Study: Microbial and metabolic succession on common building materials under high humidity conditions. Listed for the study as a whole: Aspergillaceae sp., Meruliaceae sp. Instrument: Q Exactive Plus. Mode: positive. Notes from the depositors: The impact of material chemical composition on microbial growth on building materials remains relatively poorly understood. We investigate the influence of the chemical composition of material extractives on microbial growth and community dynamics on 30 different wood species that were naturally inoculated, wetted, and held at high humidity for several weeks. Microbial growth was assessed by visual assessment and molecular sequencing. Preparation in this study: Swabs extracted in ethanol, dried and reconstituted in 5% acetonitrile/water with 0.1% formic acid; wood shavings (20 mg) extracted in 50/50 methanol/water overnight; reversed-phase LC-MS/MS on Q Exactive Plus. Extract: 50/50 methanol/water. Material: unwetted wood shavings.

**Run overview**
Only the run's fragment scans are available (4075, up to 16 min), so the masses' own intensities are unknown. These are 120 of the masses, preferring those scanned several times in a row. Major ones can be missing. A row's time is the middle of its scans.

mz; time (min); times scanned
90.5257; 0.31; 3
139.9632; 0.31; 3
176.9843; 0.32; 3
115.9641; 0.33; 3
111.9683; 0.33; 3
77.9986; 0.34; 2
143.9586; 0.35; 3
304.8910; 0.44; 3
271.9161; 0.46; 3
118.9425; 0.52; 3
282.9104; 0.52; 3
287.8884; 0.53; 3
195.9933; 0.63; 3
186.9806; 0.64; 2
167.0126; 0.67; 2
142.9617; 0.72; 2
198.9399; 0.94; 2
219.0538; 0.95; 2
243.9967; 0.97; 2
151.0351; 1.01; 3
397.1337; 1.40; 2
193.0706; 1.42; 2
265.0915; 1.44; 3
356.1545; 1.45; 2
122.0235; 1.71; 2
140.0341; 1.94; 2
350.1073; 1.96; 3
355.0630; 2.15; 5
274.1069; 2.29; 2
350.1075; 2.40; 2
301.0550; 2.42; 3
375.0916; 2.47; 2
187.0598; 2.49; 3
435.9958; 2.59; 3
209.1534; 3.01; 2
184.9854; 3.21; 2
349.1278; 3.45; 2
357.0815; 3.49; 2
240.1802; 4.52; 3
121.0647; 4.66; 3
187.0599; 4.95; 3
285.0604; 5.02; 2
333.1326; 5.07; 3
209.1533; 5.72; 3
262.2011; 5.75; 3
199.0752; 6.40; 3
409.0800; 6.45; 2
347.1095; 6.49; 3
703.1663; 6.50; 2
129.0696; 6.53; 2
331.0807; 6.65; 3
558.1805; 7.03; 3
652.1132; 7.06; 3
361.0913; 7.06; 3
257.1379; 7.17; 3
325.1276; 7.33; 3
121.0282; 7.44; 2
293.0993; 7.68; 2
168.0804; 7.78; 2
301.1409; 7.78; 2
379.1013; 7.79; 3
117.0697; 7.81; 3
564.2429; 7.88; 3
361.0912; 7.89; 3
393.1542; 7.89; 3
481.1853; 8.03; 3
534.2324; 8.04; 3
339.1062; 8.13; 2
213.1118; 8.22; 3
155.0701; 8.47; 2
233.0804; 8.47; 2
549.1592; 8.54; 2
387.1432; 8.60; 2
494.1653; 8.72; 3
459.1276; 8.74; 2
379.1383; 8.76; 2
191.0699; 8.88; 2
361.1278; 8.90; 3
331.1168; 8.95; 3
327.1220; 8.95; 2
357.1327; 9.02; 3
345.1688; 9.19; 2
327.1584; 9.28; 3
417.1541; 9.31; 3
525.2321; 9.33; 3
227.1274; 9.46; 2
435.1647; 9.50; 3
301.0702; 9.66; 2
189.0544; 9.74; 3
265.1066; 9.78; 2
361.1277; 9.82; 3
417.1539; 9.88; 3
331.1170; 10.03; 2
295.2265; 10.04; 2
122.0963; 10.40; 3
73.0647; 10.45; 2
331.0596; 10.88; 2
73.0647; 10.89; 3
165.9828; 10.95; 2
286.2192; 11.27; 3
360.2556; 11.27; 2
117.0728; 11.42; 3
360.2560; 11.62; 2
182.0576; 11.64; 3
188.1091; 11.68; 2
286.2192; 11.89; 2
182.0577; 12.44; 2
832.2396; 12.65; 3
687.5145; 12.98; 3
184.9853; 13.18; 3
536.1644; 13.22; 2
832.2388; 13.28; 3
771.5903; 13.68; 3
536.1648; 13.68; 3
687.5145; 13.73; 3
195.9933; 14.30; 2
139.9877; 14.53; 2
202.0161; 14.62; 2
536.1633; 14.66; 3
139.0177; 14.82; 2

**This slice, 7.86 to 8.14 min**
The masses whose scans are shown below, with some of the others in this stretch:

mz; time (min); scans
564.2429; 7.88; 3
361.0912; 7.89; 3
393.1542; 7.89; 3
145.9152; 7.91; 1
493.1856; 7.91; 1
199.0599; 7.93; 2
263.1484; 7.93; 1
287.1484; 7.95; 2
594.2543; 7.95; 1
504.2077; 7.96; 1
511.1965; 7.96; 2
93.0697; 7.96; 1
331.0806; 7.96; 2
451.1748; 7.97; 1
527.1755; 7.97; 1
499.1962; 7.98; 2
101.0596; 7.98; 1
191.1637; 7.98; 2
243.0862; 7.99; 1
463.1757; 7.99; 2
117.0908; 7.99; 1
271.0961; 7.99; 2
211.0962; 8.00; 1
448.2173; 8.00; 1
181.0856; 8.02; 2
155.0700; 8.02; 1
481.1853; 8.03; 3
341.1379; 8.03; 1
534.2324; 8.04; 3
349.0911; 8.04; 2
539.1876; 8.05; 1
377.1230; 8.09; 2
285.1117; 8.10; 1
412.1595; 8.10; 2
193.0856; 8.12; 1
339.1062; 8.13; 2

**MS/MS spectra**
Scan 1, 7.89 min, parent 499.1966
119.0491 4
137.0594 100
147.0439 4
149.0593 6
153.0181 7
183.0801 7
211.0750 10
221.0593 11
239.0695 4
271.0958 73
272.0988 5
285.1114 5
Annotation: Ion formula probably C27H31O9+. This ion alone may not settle the call. Confidence 0.69.

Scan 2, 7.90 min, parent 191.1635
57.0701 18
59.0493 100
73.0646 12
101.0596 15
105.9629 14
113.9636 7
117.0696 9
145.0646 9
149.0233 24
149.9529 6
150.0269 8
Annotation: Fragments: 59.0493 C3H7O+, 57.0701 C4H9+. C10H23O3+; most likely C10H22O3 as [M+H]+. No structure assigned. Confidence 0.90. Class: Organooxygen compounds.
Candidates for C10H22O3 [M+H]+, with the chance of each: 1-(1-butoxypropan-2-yloxy)propan-2-ol, CCCCOCC(C)OCC(C)O: 20%; 2-(2-butoxypropoxy)propan-1-ol, CCCCOC(C)COC(C)CO: 4%; none of these: 76%

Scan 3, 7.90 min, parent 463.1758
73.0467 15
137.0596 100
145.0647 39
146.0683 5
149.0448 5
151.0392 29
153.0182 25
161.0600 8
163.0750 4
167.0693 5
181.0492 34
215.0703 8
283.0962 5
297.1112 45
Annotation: Ion formula probably C27H27O7+. This ion alone may not settle the call. Confidence 0.55.

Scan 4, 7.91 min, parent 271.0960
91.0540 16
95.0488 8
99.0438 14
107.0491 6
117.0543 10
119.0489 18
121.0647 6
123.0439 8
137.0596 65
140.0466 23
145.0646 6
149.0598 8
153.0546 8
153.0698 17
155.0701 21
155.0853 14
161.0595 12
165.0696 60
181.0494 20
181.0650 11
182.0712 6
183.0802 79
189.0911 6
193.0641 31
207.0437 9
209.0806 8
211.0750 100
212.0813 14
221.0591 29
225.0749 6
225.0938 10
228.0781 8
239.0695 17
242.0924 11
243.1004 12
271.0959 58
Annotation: Ion formula C16H15O4+; adduct and structure open. Confidence 1.00. Class: Stilbenes. Possibly formed in the source.

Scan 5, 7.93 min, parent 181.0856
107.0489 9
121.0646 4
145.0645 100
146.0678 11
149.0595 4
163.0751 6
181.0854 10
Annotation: C10H13O3+; most likely C10H12O3 as [M+H]+. No structure assigned. Confidence 0.95.

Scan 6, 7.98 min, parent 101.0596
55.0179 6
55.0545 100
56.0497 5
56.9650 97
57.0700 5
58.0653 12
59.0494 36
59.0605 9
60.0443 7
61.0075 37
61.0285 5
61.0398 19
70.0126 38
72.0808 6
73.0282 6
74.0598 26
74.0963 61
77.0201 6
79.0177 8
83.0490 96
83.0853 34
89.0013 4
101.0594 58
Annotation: Ion formula C5H9O2+; adduct and structure open. Possibly formed in the source.

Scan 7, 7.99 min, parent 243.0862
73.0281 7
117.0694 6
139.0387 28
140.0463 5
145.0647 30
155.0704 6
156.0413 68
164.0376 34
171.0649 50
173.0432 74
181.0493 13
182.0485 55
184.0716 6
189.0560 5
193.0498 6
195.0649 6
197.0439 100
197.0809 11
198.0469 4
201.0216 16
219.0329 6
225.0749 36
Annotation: C11H15O6+; most likely C11H14O6 as [M+H]+. No structure assigned. Confidence 0.93. Class: Organooxygen compounds.

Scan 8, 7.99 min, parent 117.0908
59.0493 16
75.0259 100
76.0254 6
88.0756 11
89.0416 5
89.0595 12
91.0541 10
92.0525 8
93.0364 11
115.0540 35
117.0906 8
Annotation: Ion formula C6H13O2+; adduct and structure open. This scan alone may not settle the call.

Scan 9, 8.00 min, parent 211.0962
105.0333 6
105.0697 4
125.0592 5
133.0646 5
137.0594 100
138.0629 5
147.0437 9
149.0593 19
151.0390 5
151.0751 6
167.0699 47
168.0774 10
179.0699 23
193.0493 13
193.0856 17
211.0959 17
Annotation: Assigned ions: 193.0856 C11H13O3+, 179.0699 C10H11O3+, 167.0699 C9H11O3+, 149.0593 C9H9O2+, 147.0437 C9H7O2+, 137.0594 C8H9O2+. Ion formula C11H15O4+; adduct and structure open. Confidence 1.00.

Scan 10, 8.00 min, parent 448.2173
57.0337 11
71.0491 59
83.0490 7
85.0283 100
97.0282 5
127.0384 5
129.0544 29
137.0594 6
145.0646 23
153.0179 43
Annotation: Fragment formulas: 153.0179 C7H5O4+, 129.0544 C6H9O3+, 85.0283 C4H5O2+, 71.0491 C4H7O+. C20H34NO10+; most likely C20H30O10 as [M+NH4]+. No structure assigned. Confidence 0.97. Class: Organooxygen compounds.
Candidates for C20H30O10 [M+NH4]+, with the chance of each: 2-Phenylethyl D-rutinoside, CC1OC(OCC2OC(OCCc3ccccc3)C(O)C(O)C2O)C(O)C(O)C1O: 6%; CCc1ccc(OC2OC(COC3OC(C)C(O)C(O)C3O)C(O)C(O)C2O)cc1 (in silico): 5%; none of these: 89%

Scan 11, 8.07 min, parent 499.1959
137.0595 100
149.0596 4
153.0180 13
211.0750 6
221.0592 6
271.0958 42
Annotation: Ion formula probably C27H31O9+. This ion alone may not settle the call. Confidence 0.84.

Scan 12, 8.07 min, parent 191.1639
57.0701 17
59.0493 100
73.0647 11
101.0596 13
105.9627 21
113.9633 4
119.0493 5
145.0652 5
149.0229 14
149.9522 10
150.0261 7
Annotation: Fragments: 101.0596 C5H9O2+, 73.0647 C4H9O+, 59.0493 C3H7O+, 57.0701 C4H9+. C10H23O3+; most likely C10H22O3 as [M+H]+. No structure assigned. Confidence 0.91.
Candidates for C10H22O3 [M+H]+, with the chance of each: 1-(1-butoxypropan-2-yloxy)propan-2-ol, CCCCOCC(C)OCC(C)O: 20%; 2-(2-butoxypropoxy)propan-1-ol, CCCCOC(C)COC(C)CO: 4%; none of these: 76%

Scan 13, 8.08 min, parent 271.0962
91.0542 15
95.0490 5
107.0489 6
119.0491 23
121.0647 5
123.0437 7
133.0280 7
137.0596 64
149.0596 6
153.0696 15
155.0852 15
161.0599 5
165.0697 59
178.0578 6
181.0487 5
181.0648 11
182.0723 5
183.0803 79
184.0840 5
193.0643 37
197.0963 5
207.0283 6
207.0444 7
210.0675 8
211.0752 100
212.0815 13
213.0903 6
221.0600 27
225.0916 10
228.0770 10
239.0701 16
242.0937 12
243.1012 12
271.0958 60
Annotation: Ion formula C16H15O4+; adduct and structure open. Confidence 1.00. Class: Stilbenes. Possibly formed in the source.

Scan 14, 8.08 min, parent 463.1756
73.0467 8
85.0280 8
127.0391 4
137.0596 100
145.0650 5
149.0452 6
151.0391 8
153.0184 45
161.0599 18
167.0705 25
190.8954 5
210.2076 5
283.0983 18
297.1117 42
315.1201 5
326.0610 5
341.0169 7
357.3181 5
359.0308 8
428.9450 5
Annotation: Ion formula probably C27H27O7+. This ion alone may not settle the call. Confidence 0.52.

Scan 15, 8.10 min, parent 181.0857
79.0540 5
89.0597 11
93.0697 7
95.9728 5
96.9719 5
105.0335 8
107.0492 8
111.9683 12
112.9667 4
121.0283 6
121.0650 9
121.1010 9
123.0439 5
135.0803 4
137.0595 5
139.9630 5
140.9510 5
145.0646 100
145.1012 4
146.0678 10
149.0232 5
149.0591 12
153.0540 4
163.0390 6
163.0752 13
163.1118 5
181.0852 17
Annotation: Ion formula C10H13O3+; adduct and structure open. Confidence 1.00.

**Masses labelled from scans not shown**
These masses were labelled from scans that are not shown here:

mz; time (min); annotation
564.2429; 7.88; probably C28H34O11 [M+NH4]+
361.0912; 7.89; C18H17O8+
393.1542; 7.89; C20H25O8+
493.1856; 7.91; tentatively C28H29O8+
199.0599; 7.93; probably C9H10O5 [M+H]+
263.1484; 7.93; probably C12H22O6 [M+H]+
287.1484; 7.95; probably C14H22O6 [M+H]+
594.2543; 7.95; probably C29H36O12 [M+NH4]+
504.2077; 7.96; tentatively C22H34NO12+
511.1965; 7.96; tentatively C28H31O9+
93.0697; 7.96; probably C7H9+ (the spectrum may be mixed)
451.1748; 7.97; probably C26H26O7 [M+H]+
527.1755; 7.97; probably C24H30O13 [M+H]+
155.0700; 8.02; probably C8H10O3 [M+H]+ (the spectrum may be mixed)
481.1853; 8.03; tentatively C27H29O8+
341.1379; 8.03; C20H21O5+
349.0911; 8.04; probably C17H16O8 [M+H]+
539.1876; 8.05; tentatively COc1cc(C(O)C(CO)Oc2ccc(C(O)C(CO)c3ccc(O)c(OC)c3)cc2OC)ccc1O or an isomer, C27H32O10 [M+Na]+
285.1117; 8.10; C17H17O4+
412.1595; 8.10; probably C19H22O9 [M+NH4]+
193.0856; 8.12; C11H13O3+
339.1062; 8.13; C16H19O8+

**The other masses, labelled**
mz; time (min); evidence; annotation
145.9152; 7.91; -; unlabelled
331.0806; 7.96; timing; probably [M+H-H2O]+ of the molecule that gives 349.0911 (C17H16O8)
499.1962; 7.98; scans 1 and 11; tentatively C27H31O9+
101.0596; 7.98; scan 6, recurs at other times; probably C5H9O2+ (perhaps background, or a peak's tail)
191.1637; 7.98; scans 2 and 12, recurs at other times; probably C10H22O3 [M+H]+ (perhaps background, or a peak's tail)
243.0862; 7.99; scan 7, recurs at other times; probably C11H14O6 [M+H]+ (perhaps background, or a peak's tail)
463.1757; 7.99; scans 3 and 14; tentatively C27H27O7+
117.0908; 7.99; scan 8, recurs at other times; probably C6H13O2+ (perhaps background, or a peak's tail)
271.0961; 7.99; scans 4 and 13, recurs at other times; C16H15O4+ (perhaps background, or a peak's tail)
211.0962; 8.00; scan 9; C11H15O4+
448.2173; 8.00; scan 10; probably C20H30O10 [M+NH4]+
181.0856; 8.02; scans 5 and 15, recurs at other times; probably C10H12O3 [M+H]+ (perhaps background, or a peak's tail)
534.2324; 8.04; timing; probably [M+NH4]+ of the molecule that gives 539.1876 (C27H32O10)
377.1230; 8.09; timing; probably [M+H-H2O]+ of the molecule that gives 412.1595 (C19H22O9)

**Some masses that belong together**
- At 8.04 min, 2 masses probably come from one molecule, C17H16O8: 349.0911 [M+H]+ and 331.0806 [M+H-H2O]+.
- At 8.05 min, 2 masses probably come from one molecule, tentatively COc1cc(C(O)C(CO)Oc2ccc(C(O)C(CO)c3ccc(O)c(OC)c3)cc2OC)ccc1O or an isomer (C27H32O10): 539.1876 [M+Na]+ and 534.2324 [M+NH4]+.
- At 8.10 min, 2 masses probably come from one molecule, C19H22O9: 412.1595 [M+NH4]+ and 377.1230 [M+H-H2O]+.